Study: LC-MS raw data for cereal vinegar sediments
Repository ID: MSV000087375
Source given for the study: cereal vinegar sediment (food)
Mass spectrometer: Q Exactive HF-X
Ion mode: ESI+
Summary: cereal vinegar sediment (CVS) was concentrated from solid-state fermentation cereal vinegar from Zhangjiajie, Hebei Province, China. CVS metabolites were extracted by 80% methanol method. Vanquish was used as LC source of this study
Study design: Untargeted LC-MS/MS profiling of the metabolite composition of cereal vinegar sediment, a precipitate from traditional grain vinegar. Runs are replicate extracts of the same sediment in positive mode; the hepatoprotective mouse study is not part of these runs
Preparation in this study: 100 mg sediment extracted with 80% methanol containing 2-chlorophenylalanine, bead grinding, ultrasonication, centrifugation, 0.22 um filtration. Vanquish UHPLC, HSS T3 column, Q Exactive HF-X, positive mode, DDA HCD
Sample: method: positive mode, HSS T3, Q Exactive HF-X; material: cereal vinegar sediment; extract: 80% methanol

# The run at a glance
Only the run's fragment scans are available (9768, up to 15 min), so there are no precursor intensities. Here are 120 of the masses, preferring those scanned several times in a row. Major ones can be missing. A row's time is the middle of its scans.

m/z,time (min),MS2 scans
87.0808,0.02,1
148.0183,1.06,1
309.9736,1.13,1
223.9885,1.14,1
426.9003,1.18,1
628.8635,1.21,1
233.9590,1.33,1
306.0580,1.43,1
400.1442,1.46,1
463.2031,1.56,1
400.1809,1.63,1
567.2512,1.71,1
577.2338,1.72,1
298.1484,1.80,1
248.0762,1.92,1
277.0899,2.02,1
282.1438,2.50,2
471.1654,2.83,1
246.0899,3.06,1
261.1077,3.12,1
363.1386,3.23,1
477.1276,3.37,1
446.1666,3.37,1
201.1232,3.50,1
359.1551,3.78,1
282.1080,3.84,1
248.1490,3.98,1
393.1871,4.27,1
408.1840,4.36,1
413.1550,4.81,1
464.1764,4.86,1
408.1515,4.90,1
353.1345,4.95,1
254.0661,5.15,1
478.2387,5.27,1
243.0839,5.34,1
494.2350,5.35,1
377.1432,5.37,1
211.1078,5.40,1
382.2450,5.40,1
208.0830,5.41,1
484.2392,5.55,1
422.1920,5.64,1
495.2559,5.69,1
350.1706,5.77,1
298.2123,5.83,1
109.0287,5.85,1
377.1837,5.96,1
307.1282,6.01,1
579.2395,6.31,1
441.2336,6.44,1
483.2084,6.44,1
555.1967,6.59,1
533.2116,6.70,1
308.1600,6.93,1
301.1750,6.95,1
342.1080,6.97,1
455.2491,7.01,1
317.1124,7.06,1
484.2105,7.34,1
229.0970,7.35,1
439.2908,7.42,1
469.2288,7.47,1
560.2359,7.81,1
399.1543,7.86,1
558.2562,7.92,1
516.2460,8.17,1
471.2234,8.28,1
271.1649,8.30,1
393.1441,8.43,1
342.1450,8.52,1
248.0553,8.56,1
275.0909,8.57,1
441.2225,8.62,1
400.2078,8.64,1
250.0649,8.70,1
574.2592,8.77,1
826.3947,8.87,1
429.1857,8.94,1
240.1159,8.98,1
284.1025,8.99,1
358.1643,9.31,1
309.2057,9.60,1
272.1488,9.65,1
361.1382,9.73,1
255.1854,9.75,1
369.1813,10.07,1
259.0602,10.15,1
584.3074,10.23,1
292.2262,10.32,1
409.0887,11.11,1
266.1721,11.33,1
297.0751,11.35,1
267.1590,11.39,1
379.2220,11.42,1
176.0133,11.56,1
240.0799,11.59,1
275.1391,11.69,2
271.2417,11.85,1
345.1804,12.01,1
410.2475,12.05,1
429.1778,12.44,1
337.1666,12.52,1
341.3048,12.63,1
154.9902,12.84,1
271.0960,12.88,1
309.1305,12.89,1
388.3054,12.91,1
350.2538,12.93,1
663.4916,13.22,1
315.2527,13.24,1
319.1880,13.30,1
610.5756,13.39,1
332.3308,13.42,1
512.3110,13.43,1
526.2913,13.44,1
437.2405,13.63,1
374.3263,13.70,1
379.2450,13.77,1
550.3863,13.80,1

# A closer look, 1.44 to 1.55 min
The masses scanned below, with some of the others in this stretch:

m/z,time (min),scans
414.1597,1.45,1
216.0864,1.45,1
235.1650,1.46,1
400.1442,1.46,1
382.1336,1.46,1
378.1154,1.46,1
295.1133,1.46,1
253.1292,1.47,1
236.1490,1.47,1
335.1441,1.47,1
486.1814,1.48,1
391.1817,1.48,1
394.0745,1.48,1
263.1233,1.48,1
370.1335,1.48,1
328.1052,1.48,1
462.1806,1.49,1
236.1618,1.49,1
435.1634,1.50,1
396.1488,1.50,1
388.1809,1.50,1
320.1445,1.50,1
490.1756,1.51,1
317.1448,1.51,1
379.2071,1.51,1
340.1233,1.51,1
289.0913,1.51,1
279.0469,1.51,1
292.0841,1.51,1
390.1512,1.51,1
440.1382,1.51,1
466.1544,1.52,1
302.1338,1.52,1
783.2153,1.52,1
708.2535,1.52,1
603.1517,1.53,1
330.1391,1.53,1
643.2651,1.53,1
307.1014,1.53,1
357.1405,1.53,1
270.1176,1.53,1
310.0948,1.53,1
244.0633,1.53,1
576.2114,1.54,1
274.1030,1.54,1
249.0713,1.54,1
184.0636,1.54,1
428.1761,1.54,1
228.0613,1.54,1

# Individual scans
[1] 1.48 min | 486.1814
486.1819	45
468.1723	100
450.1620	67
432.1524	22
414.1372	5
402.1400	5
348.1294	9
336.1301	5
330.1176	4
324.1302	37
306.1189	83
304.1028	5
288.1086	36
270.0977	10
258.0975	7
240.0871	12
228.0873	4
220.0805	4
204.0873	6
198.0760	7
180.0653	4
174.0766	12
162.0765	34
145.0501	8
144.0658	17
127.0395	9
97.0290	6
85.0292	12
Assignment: Composition C18H32NO14+; not identified further.
Fragment ions: m/z 85.0292 C4H5O2+ | m/z 97.0290 C5H5O2+ | m/z 127.0395 C6H7O3+ | m/z 144.0658 C6H10NO3+ | m/z 145.0501 C6H9O4+ | m/z 162.0765 C6H12NO4+ | m/z 174.0766 C7H12NO4+ | m/z 198.0760 C9H12NO4+ | m/z 204.0873 C8H14NO5+ | m/z 228.0873 C10H14NO5+ | m/z 240.0871 C11H14NO5+ | m/z 258.0975 C11H16NO6+ | m/z 288.1086 C12H18NO7+ (loss of C6H14O7) | m/z 306.1189 C12H20NO8+ (loss of C6H12O6) | m/z 324.1302 C12H22NO9+ (loss of C6H10O5) | m/z 336.1301 C13H22NO9+ (loss of C5H10O5) | m/z 348.1294 C14H22NO9+ (loss of C4H10O5) | m/z 402.1400 C17H24NO10+ | m/z 432.1524 C18H26NO11+ (loss of 3 H2O) | m/z 450.1620 C18H28NO12+ (loss of 2 H2O) | m/z 468.1723 C18H30NO13+ (loss of H2O) | m/z 486.1819 C18H32NO14+ precursor

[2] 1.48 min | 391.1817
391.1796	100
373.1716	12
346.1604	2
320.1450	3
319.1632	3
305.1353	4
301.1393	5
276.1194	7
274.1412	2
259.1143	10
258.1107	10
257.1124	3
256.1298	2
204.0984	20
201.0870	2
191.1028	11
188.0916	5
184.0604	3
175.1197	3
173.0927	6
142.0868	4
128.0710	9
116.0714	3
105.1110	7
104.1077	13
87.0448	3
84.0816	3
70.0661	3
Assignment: By mass alone: 173.0927 C7H13N2O3+, 142.0868 C7H12NO2+, 128.0710 C6H10NO2+, 116.0714 C5H10NO2+, 104.1077 C5H14NO+, 87.0448 C4H7O2+, 84.0816 C5H10N+.

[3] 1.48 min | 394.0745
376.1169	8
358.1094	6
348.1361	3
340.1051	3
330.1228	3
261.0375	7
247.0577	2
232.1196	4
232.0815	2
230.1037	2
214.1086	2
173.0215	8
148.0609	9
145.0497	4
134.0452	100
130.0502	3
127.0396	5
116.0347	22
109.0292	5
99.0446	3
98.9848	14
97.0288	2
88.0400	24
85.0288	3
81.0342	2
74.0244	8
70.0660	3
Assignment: Formula candidates: C12H21KNO11+, score 0.23; C15H17NNaO10+, score 0.13. By mass alone: 148.0609 C5H10NO4+, 127.0396 C6H7O3+, 116.0347 C4H6NO3+, 88.0400 C3H6NO2+, 74.0244 C2H4NO2+.

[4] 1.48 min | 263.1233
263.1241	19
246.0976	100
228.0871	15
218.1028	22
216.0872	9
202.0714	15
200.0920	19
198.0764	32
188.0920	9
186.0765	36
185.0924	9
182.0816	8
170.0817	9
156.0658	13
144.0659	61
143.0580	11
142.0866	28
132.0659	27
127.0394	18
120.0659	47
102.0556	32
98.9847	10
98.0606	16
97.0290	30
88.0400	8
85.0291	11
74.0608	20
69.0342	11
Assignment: Composition C10H19N2O6+; not identified further.
Chance of each structure for C10H20N2O7 [M+H-H2O]+: CC(O)C(NC1OC(CO)C(O)C(O)C1N)C(=O)O 26% | none of these 74%
Fragment ions: m/z 69.0342 C4H5O+ (loss of C6H14N2O5) | m/z 74.0608 C3H8NO+ (loss of C7H11NO5) | m/z 85.0291 C4H5O2+ (loss of C6H14N2O4) | m/z 88.0400 C3H6NO2+ (loss of C7H13NO4) | m/z 97.0290 C5H5O2+ (loss of C5H14N2O4) | m/z 98.0606 C5H8NO+ (loss of C5H11NO5) | m/z 102.0556 C4H8NO2+ (loss of C6H11NO4) | m/z 120.0659 C4H10NO3+ (loss of C6H9NO3) | m/z 127.0394 C6H7O3+ (loss of C4H12N2O3) | m/z 132.0659 C5H10NO3+ (loss of C5H9NO3) | m/z 142.0866 C7H12NO2+ (loss of C3H7NO4) | m/z 144.0659 C6H10NO3+ (loss of C4H9NO3) | m/z 156.0658 C7H10NO3+ (loss of C3H9NO3) | m/z 170.0817 C8H12NO3+ (loss of C2H7NO3) | m/z 182.0816 C9H12NO3+ | m/z 185.0924 C8H13N2O3+ (loss of C2H6O3) | m/z 186.0765 C8H12NO4+ (loss of C2H7NO2) | m/z 188.0920 C8H14NO4+ (loss of C2H5NO2) | m/z 198.0764 C9H12NO4+ | m/z 200.0920 C9H14NO4+ (loss of CH5NO2) | m/z 202.0714 C8H12NO5+ (loss of C2H7NO) | m/z 216.0872 C9H14NO5+ (loss of CH5NO) | m/z 218.1028 C9H16NO5+ (loss of CH3NO) | m/z 228.0871 C10H14NO5+ (loss of H2O + NH3) | m/z 246.0976 C10H16NO6+ (loss of NH3) | m/z 263.1241 C10H19N2O6+ precursor

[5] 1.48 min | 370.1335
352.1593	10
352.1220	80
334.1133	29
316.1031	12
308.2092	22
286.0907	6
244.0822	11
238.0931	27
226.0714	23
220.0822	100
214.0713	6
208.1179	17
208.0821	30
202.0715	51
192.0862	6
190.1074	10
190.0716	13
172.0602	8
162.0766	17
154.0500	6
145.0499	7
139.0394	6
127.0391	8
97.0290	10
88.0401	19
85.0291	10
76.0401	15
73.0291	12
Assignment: Likely formula C13H23NO11 ([M+H]+, ion C13H24NO11+).
Fragment ions: m/z 73.0291 C3H5O2+ | m/z 76.0401 C2H6NO2+ | m/z 85.0291 C4H5O2+ | m/z 88.0401 C3H6NO2+ | m/z 97.0290 C5H5O2+ | m/z 127.0391 C6H7O3+ | m/z 139.0394 C7H7O3+ | m/z 145.0499 C6H9O4+ | m/z 154.0500 C7H8NO3+ | m/z 162.0766 C6H12NO4+ | m/z 172.0602 C7H10NO4+ (loss of C6H14O7) | m/z 190.0716 C7H12NO5+ (loss of C6H12O6) | m/z 190.1074 C8H16NO4+ (loss of C5H8O7) | m/z 202.0715 C8H12NO5+ (loss of C5H12O6) | m/z 208.0821 C7H14NO6+ (loss of C6H10O5) | m/z 208.1179 C8H18NO5+ (loss of C5H6O6) | m/z 220.0822 C8H14NO6+ (loss of C5H10O5) | m/z 226.0714 C10H12NO5+ | m/z 238.0931 C8H16NO7+ (loss of C5H8O4) | m/z 244.0822 C10H14NO6+ | m/z 316.1031 C13H18NO8+ (loss of 3 H2O)

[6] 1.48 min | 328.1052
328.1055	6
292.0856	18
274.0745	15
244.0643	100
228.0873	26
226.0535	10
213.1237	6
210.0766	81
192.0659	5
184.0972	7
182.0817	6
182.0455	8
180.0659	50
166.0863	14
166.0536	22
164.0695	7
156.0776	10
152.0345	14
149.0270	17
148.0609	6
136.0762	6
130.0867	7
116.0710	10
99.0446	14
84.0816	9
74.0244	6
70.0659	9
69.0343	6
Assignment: Likely formula C11H21NO8S ([M+H]+, ion C11H22NO8S+). Class: Carboxylic acids and derivatives.
Chance of each structure for C11H21NO8S [M+H]+: CS(=O)CCC(NCC(=O)C(O)C(O)C(O)CO)C(=O)O (in silico) 13% | none of these 87%
Fragment ions: m/z 69.0343 C4H5O+ | m/z 70.0659 C4H8N+ | m/z 74.0244 C2H4NO2+ | m/z 84.0816 C5H10N+ | m/z 99.0446 C5H7O2+ | m/z 116.0710 C5H10NO2+ | m/z 130.0867 C6H12NO2+ (loss of C5H10O6S) | m/z 136.0762 C8H10NO+ | m/z 148.0609 C5H10NO4+ (loss of C6H12O4S) | m/z 149.0270 C5H9O3S+ (loss of C6H13NO5) | m/z 152.0345 C7H6NO3+ | m/z 166.0536 C5H12NO3S+ (loss of C6H10O5) | m/z 166.0863 C9H12NO2+ | m/z 180.0659 C9H10NO3+ | m/z 182.0455 C8H8NO4+ | m/z 182.0817 C9H12NO3+ | m/z 184.0972 C9H14NO3+ | m/z 192.0659 C10H10NO3+ | m/z 210.0766 C10H12NO4+ | m/z 226.0535 C10H12NO3S+ | m/z 228.0873 C10H14NO5+ | m/z 244.0643 C10H14NO4S+ | m/z 274.0745 C11H16NO5S+ (loss of 3 H2O) | m/z 292.0856 C11H18NO6S+ (loss of 2 H2O) | m/z 328.1055 C11H22NO8S+ precursor

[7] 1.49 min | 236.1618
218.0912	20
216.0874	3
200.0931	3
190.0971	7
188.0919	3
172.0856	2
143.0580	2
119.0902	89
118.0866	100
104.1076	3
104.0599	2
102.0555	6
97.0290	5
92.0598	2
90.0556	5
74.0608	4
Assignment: By mass alone: 118.0866 C5H12NO2+, 102.0555 C4H8NO2+, 90.0556 C3H8NO2+.

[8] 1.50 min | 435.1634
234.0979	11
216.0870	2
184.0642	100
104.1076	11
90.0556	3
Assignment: Formula candidates: C16H28N4O8P+, score 0.14. By mass alone: 104.1076 C5H14NO+.

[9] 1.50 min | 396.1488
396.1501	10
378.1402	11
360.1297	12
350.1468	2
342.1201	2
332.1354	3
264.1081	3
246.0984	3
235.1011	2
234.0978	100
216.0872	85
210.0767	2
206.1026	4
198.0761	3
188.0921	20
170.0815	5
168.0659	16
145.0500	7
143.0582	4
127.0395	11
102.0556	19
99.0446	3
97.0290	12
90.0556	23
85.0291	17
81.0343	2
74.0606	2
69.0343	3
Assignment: Composition C15H26NO11+; not identified further.
Fragment ions: m/z 85.0291 C4H5O2+ | m/z 90.0556 C3H8NO2+ | m/z 97.0290 C5H5O2+ | m/z 102.0556 C4H8NO2+ | m/z 127.0395 C6H7O3+ | m/z 145.0500 C6H9O4+ | m/z 168.0659 C8H10NO3+ | m/z 170.0815 C8H12NO3+ | m/z 188.0921 C8H14NO4+ | m/z 216.0872 C9H14NO5+ (loss of C6H12O6) | m/z 234.0978 C9H16NO6+ (loss of C6H10O5) | m/z 360.1297 C15H22NO9+ (loss of 2 H2O) | m/z 378.1402 C15H24NO10+ (loss of H2O) | m/z 396.1501 C15H26NO11+ precursor

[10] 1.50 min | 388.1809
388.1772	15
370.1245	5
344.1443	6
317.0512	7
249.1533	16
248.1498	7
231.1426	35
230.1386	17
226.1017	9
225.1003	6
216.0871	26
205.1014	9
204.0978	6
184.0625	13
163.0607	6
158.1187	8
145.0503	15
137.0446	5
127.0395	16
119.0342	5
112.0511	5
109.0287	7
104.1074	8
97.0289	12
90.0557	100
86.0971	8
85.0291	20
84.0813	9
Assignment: Ion formula probably C14H30NO11+. Another ion of the same compound would help confirm this.
Fragment ions: m/z 84.0813 C5H10N+ | m/z 85.0291 C4H5O2+ | m/z 86.0971 C5H12N+ | m/z 90.0557 C3H8NO2+ | m/z 97.0289 C5H5O2+ | m/z 104.1074 C5H14NO+ | m/z 109.0287 C6H5O2+ | m/z 119.0342 C4H7O4+ | m/z 127.0395 C6H7O3+ | m/z 137.0446 C4H9O5+ | m/z 145.0503 C6H9O4+ | m/z 158.1187 C8H16NO2+ | m/z 163.0607 C6H11O5+ | m/z 248.1498 C11H22NO5+ (loss of C3H8O6)

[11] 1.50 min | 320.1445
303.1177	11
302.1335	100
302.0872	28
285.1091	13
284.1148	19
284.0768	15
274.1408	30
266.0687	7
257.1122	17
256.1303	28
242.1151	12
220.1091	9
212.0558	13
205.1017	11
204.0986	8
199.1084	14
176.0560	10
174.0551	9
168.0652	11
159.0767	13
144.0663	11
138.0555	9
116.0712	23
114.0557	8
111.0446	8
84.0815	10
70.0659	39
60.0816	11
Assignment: Losses from the precursor: H2O + NH3 to 285.1091, CH2O2 to 274.1408, CH2O2 + H2O to 256.1303. By mass alone: 159.0767 C6H11N2O3+, 144.0663 C6H10NO3+, 138.0555 C7H8NO2+, 116.0712 C5H10NO2+, 114.0557 C5H8NO2+, 111.0446 C6H7O2+, 84.0815 C5H10N+, 70.0659 C4H8N+.

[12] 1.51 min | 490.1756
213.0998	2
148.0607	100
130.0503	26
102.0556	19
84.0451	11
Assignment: Likely magnesium adduct ion: MgC17H30N4O11+.

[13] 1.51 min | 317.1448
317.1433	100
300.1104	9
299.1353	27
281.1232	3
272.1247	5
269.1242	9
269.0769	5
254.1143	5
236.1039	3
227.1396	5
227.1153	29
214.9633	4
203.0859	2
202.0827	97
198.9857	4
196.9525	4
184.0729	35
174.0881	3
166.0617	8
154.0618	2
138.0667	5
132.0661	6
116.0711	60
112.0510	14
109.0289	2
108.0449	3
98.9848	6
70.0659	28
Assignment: Losses from the precursor: H2O to 299.1353. By mass alone: 132.0661 C5H10NO3+, 116.0711 C5H10NO2+, 112.0510 C4H6N3O+, 70.0659 C4H8N+.

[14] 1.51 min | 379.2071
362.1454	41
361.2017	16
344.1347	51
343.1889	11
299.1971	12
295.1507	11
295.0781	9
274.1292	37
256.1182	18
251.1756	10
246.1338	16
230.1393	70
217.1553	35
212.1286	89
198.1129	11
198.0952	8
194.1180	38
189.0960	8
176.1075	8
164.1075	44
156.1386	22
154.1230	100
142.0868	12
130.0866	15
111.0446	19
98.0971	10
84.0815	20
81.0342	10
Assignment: Likely formula C16H30N2O8 ([M+H]+, ion C16H31N2O8+).
Fragment ions: m/z 81.0342 C5H5O+ | m/z 84.0815 C5H10N+ | m/z 98.0971 C6H12N+ | m/z 111.0446 C6H7O2+ | m/z 130.0866 C6H12NO2+ | m/z 142.0868 C7H12NO2+ | m/z 154.1230 C9H16NO+ | m/z 156.1386 C9H18NO+ | m/z 164.1075 C10H14NO+ | m/z 176.1075 C11H14NO+ | m/z 194.1180 C11H16NO2+ | m/z 198.1129 C10H16NO3+ (loss of C6H15NO5) | m/z 212.1286 C11H18NO3+ (loss of C5H13NO5) | m/z 217.1553 C10H21N2O3+ (loss of C6H10O5) | m/z 230.1393 C11H20NO4+ (loss of C5H11NO4) | m/z 246.1338 C11H20NO5+ (loss of C5H11NO3) | m/z 251.1756 C14H23N2O2+ | m/z 274.1292 C12H20NO6+ (loss of C4H11NO2) | m/z 295.1507 C11H23N2O7+ (loss of C5H8O) | m/z 299.1971 C15H27N2O4+ (loss of CH4O4) | m/z 343.1889 C16H27N2O6+ (loss of 2 H2O)

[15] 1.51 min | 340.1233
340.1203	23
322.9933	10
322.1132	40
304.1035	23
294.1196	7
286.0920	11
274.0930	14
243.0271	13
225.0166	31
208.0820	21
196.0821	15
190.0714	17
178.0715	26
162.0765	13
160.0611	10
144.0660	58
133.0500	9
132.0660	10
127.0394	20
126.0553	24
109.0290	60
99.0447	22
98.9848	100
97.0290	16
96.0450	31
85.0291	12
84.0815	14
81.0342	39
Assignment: Likely formula C12H21NO10 ([M+H]+, ion C12H22NO10+). A better scan would help confirm this.
Fragment ions: m/z 81.0342 C5H5O+ | m/z 84.0815 C5H10N+ | m/z 85.0291 C4H5O2+ | m/z 96.0450 C5H6NO+ | m/z 97.0290 C5H5O2+ | m/z 99.0447 C5H7O2+ | m/z 109.0290 C6H5O2+ | m/z 126.0553 C6H8NO2+ | m/z 127.0394 C6H7O3+ | m/z 132.0660 C5H10NO3+ | m/z 133.0500 C5H9O4+ | m/z 144.0660 C6H10NO3+ (loss of C6H12O7) | m/z 160.0611 C6H10NO4+ (loss of C6H12O6) | m/z 162.0765 C6H12NO4+ (loss of C6H10O6) | m/z 178.0715 C6H12NO5+ (loss of C6H10O5) | m/z 190.0714 C7H12NO5+ (loss of C5H10O5) | m/z 196.0821 C6H14NO6+ (loss of C6H8O4) | m/z 208.0820 C7H14NO6+ (loss of C5H8O4) | m/z 274.0930 C11H16NO7+ | m/z 294.1196 C11H20NO8+ (loss of CH2O2) | m/z 304.1035 C12H18NO8+ (loss of 2 H2O)

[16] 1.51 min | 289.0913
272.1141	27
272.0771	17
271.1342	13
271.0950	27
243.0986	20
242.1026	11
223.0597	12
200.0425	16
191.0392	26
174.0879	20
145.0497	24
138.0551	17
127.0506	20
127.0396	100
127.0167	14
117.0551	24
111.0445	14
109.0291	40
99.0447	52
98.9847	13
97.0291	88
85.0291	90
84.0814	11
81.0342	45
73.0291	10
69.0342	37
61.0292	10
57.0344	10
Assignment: Losses from the precursor: C6H10O5 to 127.0396, C6H12O6 to 109.0291. By mass alone: 174.0879 C6H12N3O3+, 138.0551 C7H8NO2+, 127.0506 C5H7N2O2+, 127.0396 C6H7O3+, 117.0551 C5H9O3+, 111.0445 C6H7O2+, 109.0291 C6H5O2+, 99.0447 C5H7O2+, 97.0291 C5H5O2+, 85.0291 C4H5O2+, 84.0814 C5H10N+, 81.0342 C5H5O+, 73.0291 C3H5O2+, 69.0342 C4H5O+, 61.0292 C2H5O2+.

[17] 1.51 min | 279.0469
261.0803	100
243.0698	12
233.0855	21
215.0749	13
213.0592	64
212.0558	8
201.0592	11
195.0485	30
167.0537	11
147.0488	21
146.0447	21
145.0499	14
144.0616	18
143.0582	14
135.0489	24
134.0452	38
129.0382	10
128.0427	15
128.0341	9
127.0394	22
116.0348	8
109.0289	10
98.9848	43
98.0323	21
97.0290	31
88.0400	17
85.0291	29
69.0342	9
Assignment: Losses from the precursor: C6H12O6 to 98.9848. By mass alone: 145.0499 C6H9O4+, 127.0394 C6H7O3+, 116.0348 C4H6NO3+, 109.0289 C6H5O2+, 97.0290 C5H5O2+, 88.0400 C3H6NO2+, 85.0291 C4H5O2+, 69.0342 C4H5O+.

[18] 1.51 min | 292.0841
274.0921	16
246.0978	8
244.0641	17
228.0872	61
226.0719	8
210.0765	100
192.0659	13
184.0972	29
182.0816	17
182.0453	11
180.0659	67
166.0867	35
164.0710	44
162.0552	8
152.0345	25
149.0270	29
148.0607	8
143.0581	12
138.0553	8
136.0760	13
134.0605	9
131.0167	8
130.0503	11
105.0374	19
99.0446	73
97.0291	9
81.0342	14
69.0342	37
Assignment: Comes out with scan 6, and together they fit one molecule, C11H21NO8S, as [M+H]+ there and [M+H-2H2O]+ here. Going by this scan only: Formula candidates: C11H18NO6S+, score 0.46. By mass alone: 138.0553 C7H8NO2+, 136.0760 C8H10NO+, 130.0503 C5H8NO3+, 99.0446 C5H7O2+, 97.0291 C5H5O2+, 81.0342 C5H5O+, 69.0342 C4H5O+.

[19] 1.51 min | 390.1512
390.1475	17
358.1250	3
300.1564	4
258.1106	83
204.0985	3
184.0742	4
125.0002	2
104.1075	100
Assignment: Formula candidates: C15H24N3O9+, score 0.16; C18H25NNaO7+, score 0.15. Losses from the precursor: C5H8O4 to 258.1106. By mass alone: 104.1075 C5H14NO+.

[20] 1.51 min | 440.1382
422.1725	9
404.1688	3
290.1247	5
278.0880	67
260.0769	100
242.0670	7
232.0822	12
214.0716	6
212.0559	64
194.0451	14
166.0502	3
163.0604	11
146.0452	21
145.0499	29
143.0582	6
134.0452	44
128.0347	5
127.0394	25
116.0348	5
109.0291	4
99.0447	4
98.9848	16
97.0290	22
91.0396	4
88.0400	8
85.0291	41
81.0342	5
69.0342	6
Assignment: Formula candidates: C16H26NO13+, score 0.34. Losses from the precursor: C6H10O5 to 278.0880, C6H12O6 to 260.0769. By mass alone: 146.0452 C5H8NO4+, 145.0499 C6H9O4+, 127.0394 C6H7O3+, 97.0290 C5H5O2+, 88.0400 C3H6NO2+, 85.0291 C4H5O2+, 69.0342 C4H5O+.

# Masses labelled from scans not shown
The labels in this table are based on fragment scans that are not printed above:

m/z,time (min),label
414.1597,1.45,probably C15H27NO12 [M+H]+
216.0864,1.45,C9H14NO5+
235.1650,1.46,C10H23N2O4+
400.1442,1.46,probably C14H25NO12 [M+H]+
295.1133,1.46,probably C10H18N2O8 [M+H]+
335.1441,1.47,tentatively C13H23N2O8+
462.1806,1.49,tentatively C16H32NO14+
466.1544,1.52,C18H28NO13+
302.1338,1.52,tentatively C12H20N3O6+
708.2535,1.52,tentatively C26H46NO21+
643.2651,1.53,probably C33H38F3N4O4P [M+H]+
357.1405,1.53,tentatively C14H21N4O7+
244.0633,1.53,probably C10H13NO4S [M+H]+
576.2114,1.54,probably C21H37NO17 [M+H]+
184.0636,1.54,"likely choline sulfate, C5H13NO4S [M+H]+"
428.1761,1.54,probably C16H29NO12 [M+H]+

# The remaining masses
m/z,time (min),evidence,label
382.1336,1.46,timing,probably [M+H-H2O]+ of the molecule that gives 400.1442 (C14H25NO12)
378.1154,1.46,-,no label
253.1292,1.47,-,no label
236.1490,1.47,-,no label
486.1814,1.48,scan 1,C18H32NO14+
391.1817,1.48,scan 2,no label
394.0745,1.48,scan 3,no label
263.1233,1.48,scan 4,C10H19N2O6+
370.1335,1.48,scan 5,probably C13H23NO11 [M+H]+
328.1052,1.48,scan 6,probably C11H21NO8S [M+H]+
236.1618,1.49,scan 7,no label
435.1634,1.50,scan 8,no label
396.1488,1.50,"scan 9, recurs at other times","C15H26NO11+ (perhaps background, or a peak's tail)"
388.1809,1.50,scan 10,tentatively C14H30NO11+
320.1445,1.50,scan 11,no label
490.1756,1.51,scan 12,probably a magnesium adduct ion
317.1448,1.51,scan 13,no label
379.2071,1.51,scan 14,probably C16H30N2O8 [M+H]+
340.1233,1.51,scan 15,probably C12H21NO10 [M+H]+
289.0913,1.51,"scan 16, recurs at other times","no label (perhaps background, or a peak's tail)"
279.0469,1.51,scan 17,no label
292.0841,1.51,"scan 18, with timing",probably [M+H-2H2O]+ of the molecule that gives 328.1052 (C11H21NO8S)
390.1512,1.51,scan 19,no label
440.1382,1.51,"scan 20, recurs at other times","no label (perhaps background, or a peak's tail)"
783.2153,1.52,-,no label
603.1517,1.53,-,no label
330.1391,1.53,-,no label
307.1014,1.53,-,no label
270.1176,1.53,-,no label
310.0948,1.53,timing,probably [M+H-H2O]+ of the molecule that gives 328.1052 (C11H21NO8S)
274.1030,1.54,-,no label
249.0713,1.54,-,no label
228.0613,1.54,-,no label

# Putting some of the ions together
- At 1.46 min, 2 masses probably come from one molecule, C14H25NO12: 400.1442 [M+H]+ and 382.1336 [M+H-H2O]+.
- At 1.48 min, 3 masses probably come from one molecule, C11H21NO8S: 328.1052 [M+H]+, 310.0948 [M+H-H2O]+ and 292.0841 [M+H-2H2O]+.